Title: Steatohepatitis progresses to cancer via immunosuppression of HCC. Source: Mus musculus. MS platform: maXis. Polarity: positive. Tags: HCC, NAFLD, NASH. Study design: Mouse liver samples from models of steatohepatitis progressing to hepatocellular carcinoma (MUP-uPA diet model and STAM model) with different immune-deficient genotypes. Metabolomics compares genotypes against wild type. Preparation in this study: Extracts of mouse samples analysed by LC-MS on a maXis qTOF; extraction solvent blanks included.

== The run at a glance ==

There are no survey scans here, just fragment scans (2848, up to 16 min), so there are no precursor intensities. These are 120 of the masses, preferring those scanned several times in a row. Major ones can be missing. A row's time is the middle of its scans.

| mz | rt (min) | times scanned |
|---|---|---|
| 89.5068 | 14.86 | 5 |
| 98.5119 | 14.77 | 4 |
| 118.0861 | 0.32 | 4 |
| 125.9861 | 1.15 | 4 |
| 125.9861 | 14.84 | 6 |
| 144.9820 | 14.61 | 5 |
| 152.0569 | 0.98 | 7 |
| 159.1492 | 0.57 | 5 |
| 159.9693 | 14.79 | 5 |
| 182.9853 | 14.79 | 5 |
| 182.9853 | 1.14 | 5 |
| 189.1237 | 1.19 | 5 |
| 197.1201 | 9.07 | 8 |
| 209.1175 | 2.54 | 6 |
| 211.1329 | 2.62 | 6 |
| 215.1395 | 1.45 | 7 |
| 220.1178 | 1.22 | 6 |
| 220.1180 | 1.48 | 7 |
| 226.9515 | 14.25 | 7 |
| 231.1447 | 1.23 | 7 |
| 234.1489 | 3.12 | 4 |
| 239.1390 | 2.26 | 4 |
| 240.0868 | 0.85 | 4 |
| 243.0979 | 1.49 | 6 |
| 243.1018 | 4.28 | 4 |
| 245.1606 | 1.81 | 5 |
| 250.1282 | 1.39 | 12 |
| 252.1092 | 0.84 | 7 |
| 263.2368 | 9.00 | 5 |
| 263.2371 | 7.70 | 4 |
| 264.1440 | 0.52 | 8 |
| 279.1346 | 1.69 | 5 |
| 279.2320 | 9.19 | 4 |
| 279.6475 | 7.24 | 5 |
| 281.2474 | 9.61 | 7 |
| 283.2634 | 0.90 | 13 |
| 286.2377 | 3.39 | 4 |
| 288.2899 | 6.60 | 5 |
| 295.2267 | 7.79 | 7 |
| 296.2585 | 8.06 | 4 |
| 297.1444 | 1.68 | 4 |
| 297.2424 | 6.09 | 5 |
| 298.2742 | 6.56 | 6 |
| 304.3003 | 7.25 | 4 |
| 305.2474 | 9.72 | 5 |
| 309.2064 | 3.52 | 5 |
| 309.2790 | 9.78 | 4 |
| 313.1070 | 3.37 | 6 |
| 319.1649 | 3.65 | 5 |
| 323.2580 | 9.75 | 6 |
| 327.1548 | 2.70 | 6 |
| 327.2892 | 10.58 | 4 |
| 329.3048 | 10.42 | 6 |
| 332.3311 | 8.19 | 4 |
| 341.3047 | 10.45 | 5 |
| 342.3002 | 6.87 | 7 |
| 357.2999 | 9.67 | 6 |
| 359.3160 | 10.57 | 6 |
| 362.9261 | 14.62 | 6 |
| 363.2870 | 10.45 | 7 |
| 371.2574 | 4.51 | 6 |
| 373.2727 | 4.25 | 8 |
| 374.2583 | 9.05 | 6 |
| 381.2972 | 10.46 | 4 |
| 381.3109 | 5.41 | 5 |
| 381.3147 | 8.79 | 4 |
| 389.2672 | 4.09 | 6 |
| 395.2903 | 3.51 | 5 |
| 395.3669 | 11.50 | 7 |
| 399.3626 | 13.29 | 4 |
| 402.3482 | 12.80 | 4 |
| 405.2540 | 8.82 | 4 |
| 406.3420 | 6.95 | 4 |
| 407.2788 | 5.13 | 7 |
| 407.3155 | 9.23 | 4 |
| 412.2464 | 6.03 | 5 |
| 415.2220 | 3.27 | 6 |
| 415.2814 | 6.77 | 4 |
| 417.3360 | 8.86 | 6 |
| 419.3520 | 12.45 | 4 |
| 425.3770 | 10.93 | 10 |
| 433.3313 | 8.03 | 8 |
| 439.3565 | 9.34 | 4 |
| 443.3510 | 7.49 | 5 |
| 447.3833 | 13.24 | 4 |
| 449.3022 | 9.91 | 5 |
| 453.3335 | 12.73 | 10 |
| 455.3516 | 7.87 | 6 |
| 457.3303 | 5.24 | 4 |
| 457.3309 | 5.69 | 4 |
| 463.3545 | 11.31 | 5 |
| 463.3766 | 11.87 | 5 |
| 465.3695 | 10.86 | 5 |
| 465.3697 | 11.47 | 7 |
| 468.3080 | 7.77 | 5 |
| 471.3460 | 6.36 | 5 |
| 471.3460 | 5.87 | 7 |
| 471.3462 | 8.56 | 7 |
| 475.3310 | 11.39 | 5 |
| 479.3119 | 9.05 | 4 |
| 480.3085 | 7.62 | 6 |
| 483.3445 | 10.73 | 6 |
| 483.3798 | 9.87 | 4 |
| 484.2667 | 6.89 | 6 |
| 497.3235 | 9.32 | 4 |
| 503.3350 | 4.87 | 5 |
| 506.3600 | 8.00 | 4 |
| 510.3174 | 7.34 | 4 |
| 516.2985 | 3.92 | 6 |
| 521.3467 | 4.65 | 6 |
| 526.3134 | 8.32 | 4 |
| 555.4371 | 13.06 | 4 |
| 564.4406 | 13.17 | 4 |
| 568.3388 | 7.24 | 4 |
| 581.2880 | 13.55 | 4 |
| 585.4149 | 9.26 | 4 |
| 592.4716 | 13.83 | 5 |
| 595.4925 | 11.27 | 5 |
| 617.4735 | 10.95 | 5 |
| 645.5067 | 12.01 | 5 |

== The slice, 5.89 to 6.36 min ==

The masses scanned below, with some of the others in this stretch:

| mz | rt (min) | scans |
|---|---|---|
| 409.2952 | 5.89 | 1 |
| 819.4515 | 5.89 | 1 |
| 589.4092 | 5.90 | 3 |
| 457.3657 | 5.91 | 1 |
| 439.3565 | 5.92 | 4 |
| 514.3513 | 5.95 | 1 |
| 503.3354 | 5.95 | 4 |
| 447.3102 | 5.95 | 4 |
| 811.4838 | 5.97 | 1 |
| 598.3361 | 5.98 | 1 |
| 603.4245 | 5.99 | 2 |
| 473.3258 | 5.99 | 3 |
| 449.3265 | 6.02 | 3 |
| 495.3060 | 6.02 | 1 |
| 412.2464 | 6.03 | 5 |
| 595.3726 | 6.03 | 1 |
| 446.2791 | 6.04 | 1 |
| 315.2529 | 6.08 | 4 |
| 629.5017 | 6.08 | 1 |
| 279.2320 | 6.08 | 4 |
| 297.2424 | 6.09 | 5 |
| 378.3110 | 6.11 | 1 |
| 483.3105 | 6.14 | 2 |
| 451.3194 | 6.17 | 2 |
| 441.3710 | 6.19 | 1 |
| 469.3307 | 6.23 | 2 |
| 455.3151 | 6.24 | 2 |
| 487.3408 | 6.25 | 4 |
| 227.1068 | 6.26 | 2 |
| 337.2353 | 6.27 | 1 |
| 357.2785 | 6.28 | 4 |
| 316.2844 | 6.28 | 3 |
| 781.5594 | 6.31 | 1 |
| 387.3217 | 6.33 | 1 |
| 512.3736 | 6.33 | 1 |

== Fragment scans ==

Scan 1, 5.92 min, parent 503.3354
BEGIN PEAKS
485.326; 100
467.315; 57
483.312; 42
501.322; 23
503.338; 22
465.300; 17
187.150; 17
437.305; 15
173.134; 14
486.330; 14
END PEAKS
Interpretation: Neutral losses: H2O to 485.326, 2 H2O to 467.315. Likely formula C30H46O6 ([M+H]+, ion C30H47O6+).

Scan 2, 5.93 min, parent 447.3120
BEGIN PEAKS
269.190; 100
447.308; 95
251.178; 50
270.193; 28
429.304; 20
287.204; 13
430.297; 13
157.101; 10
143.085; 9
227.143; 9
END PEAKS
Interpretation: Ion formula C27H43O5+; adduct and structure open. This scan alone may not settle the call.

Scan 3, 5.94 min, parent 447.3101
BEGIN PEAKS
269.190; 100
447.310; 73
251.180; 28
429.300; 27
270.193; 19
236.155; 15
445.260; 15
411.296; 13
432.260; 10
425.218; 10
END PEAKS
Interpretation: Ion formula C27H43O5+; adduct and structure open.

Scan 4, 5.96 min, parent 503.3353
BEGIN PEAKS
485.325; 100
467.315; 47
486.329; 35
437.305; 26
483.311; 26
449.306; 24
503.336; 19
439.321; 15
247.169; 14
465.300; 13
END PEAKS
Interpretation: Neutral losses: H2O to 485.325, 2 H2O to 467.315, CH2O2 + H2O to 439.321. Tentative composition C30H47O6+.

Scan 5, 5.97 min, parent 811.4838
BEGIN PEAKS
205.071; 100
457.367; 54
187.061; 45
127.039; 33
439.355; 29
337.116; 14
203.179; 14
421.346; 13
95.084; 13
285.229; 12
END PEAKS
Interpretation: Ion formula C43H71O14+; adduct and structure open.

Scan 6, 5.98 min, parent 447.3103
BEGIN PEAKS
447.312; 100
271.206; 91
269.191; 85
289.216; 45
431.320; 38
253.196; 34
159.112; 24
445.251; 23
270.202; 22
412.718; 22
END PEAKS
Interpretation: Ion formula C27H43O5+; adduct and structure open.

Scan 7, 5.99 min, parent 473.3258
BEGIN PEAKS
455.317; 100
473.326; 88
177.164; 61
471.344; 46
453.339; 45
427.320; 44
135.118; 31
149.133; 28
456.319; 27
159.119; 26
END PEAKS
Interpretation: Neutral losses: CH2O2 to 427.320. Likely formula C29H44O5 ([M+H]+, ion C29H45O5+). This scan alone may not settle the call.

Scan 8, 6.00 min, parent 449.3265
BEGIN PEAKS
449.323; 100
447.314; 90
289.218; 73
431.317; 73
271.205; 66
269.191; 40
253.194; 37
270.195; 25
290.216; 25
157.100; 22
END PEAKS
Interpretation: Neutral losses: H2O to 431.317.

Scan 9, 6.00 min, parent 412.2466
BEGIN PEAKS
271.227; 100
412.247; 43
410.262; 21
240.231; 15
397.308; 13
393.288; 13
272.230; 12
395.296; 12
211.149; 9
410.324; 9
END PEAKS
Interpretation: Lipid: LPE 13:0 (C18H38NO7P, [M+H]+).

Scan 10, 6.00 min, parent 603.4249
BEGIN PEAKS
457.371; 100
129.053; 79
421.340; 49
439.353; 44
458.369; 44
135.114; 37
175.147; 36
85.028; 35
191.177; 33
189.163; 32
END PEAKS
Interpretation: Tentative composition C36H59O7+. This scan alone may not settle the call. Much of the strong signal is not assigned to this ion.

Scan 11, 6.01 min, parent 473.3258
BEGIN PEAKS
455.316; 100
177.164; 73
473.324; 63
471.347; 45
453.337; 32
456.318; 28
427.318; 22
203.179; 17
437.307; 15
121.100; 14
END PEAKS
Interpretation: Ion formula C29H45O5+; adduct and structure open.

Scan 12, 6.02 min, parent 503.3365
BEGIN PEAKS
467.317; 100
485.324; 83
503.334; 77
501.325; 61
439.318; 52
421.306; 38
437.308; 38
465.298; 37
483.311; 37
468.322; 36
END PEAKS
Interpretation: No annotation.

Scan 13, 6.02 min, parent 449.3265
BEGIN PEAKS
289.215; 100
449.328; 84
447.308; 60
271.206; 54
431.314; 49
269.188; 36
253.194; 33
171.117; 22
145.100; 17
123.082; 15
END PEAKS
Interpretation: Ion formula C27H45O5+; adduct and structure open. Likely class: Steroids and steroid derivatives.

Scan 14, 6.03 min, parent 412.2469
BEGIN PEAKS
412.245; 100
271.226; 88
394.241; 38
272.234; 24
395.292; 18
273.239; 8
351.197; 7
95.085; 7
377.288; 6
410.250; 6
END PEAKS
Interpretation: Lipid: LPE 13:0 (C18H38NO7P, [M+H]+).

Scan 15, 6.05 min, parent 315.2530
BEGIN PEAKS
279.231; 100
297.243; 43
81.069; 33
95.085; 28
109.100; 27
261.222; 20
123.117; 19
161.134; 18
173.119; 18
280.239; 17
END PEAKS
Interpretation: Ion formula C18H35O4+; adduct and structure open. Possibly formed in the source.

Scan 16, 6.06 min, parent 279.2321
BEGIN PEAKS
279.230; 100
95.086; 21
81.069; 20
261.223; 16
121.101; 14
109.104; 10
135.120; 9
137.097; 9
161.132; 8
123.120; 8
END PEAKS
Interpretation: Small ions: 161.132 C12H17+, 121.101 C9H13+, 95.086 C7H11+.

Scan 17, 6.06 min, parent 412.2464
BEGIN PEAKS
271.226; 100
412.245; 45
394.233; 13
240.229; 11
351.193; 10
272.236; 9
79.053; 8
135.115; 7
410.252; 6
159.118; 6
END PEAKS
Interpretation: LPE 13:0, C18H38NO7P, [M+H]+; lysophosphatidylethanolamine by its class-specific fragments.

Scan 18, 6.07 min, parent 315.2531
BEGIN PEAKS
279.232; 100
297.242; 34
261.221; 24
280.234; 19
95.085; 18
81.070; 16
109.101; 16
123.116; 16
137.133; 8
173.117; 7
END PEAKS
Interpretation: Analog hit: FA 18:2;O | [M+H]+ | delta +18.0106 | +H2O. That gives C18H35O4+. The scaffold is a hypothesis.

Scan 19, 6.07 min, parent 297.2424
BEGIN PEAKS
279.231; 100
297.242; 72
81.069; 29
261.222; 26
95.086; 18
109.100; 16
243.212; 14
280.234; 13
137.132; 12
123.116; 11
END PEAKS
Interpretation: Neutral losses: H2O to 279.231, 2 H2O to 261.222, 3 H2O to 243.212. Ion formula C18H33O3+; adduct and structure open. This scan alone may not settle the call.

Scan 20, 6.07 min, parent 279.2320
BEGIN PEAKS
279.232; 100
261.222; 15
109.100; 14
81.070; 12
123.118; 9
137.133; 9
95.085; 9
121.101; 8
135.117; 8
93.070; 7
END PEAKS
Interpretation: Ion formula C18H31O2+; adduct and structure open.

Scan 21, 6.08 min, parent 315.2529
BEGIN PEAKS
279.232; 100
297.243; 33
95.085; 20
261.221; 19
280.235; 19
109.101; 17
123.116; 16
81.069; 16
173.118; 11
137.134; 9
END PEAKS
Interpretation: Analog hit: 1beta,3alpha,7alpha-Trihydroxy-5beta-cholan-24-oic Acid | CC(CCC(=O)O)C1CCC2C3C(O)CC4CC(O)CC(O)C4(C)C3CCC12C | [M+H-H2O]+ | delta -76.0313 | -C6H4. Ion formula C18H35O4+. The scaffold is a hypothesis.

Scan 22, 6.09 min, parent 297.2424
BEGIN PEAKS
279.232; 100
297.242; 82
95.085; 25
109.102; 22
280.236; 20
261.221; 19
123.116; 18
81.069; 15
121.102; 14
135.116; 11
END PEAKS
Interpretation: Ion formula C18H33O3+; adduct and structure open.

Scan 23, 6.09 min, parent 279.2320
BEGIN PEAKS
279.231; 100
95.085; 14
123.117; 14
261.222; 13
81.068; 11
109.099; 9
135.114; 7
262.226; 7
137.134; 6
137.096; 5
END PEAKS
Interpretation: Neutral losses: H2O to 261.222. Ion formula C18H31O2+; adduct and structure open.

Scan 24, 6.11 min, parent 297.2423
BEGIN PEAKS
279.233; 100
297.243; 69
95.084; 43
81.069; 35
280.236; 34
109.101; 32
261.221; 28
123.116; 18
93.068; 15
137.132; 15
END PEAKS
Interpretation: Neutral losses: 2 H2O to 261.221. Ion formula C18H33O3+; adduct and structure open. This scan alone may not settle the call.

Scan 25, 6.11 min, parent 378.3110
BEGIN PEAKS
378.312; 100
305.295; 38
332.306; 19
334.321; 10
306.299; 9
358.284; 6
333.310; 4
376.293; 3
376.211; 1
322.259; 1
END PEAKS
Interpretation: Likely formula C22H39N3O2 ([M+H]+, ion C22H40N3O2+). Likely class: Carboxylic acids and derivatives.
Possible structures for C22H39N3O2 [M+H]+ (probability): CCCCCCCCCCCCCCCC1NC(C(=O)O)Cc2[nH]cnc21 (in silico), p=19% | not listed, p=81%

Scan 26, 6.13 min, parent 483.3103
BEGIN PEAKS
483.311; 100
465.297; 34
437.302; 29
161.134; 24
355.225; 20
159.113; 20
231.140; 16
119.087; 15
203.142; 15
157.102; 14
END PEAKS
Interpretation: Tentative composition C30H43O5+. This ion alone may not settle the call.

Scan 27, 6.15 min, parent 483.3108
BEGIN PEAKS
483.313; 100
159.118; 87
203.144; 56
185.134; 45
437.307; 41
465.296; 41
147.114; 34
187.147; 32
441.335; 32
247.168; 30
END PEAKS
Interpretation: Tentative composition C30H43O5+. This ion alone may not settle the call.

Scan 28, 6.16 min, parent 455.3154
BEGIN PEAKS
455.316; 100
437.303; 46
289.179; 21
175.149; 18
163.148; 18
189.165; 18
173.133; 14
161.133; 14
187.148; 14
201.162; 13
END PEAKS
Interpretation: Ion formula C29H43O4+; adduct and structure open.

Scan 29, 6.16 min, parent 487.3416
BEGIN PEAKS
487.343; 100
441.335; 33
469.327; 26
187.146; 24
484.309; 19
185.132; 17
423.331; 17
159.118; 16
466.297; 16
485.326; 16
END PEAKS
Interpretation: Neutral losses: CH2O2 to 441.335. Ion formula C30H47O5+; adduct and structure open.

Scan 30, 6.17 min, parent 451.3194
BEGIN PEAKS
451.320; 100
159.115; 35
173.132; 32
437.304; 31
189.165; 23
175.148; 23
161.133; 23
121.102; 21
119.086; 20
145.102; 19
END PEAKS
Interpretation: Ion formula C30H43O3+; adduct and structure open.

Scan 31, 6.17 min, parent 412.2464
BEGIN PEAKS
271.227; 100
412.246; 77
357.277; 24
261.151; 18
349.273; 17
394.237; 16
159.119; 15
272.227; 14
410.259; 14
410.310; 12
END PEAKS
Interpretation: Lipid: LPE 13:0 (C18H38NO7P, [M+H]+). Branching and the place of the chain on the backbone are not determined.

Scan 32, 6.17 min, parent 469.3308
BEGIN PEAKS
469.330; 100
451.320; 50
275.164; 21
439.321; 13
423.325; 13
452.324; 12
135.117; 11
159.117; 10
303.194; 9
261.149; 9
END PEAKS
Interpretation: Ion formula C30H45O4+; adduct and structure open.

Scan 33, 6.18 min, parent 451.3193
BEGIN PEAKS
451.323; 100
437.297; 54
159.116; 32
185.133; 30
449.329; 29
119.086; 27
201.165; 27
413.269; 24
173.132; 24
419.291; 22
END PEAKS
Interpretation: Tentative composition C30H43O3+. This ion alone may not settle the call.

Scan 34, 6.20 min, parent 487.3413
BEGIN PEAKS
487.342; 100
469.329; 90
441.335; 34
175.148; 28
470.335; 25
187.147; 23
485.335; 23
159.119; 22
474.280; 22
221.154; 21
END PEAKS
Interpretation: Neutral losses: CH2O2 to 441.335. Ion formula C30H47O5+; adduct and structure open.

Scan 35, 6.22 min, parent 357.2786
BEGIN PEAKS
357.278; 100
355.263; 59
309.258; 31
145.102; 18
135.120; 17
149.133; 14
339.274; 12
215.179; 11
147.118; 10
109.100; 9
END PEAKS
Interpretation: Ion formula C24H37O2+; adduct and structure open.

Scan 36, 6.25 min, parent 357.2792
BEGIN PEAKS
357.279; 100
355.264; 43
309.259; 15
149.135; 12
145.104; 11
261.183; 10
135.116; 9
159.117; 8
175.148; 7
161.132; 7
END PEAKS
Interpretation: Ion formula C24H37O2+; adduct and structure open.

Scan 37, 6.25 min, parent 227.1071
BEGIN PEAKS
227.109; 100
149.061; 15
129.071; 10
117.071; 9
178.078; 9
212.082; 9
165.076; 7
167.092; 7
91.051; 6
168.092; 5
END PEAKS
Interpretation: Unassigned.

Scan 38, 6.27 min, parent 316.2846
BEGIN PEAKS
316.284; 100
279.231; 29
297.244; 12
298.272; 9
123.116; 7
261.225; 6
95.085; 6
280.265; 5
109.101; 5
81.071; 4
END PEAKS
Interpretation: Ion formula C18H38NO3+; adduct and structure open.

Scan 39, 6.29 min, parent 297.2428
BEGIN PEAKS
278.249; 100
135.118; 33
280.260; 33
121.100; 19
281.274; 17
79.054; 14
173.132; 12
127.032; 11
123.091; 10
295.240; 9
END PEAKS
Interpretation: Tentative composition C18H33O3+. Much of the strong signal is not assigned to this ion.

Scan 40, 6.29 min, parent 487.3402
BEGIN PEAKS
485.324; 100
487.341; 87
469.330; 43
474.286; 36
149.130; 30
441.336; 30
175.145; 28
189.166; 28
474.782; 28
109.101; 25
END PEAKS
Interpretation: Neutral losses: H2O to 469.330. Tentative composition C30H47O5+.

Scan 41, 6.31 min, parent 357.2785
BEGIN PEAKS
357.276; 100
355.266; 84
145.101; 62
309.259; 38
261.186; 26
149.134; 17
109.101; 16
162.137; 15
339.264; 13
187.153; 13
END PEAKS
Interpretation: Small ions: 145.101 C11H13+, 109.101 C8H13+.

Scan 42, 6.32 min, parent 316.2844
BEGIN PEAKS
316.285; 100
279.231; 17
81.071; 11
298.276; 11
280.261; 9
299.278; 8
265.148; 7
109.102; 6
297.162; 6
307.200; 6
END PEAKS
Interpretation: Tentative composition C18H38NO3+.

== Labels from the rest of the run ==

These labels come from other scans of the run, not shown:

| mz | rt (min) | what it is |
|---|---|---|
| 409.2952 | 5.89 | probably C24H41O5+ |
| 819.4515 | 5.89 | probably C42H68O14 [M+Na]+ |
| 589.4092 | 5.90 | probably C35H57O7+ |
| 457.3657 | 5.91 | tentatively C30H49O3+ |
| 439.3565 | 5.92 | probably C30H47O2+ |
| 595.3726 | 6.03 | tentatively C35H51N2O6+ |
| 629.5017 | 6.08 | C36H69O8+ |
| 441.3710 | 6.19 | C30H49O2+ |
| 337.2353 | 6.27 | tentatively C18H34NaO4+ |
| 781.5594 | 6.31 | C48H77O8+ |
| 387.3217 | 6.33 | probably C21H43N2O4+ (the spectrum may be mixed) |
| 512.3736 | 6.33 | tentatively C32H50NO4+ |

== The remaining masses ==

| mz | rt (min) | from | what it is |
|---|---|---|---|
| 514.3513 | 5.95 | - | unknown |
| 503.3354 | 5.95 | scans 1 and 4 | probably C30H46O6 [M+H]+ |
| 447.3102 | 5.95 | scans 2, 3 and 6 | probably C27H43O5+ |
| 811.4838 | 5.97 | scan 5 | C43H71O14+ |
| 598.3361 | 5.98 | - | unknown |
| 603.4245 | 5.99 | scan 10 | tentatively C36H59O7+ (the spectrum may be mixed) |
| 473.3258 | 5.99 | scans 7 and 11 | probably C29H44O5 [M+H]+ |
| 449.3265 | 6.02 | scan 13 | C27H45O5+ |
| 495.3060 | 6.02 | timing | probably [M+Na]+ of the molecule that gives 473.3258 (C29H44O5) |
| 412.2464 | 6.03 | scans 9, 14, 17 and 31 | LPE 13:0, C18H38NO7P [M+H]+ |
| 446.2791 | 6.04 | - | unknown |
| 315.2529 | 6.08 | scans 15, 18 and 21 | C18H35O4+ |
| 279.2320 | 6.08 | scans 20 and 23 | C18H31O2+ |
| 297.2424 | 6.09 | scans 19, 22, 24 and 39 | probably C18H33O3+ |
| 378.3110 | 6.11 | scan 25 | probably C22H39N3O2 [M+H]+ |
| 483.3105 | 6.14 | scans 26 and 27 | tentatively C30H43O5+ |
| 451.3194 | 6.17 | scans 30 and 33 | C30H43O3+ |
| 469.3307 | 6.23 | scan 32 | C30H45O4+ |
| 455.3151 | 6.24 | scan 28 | C29H43O4+ |
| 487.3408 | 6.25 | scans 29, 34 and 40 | probably C30H47O5+ |
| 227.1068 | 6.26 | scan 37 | unknown |
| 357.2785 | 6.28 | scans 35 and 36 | probably C24H37O2+ |
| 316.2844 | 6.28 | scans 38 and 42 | probably C18H38NO3+ |

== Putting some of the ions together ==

- At 5.99 min, 2 masses probably come from one molecule, C29H44O5: 473.3258 [M+H]+ and 495.3060 [M+Na]+.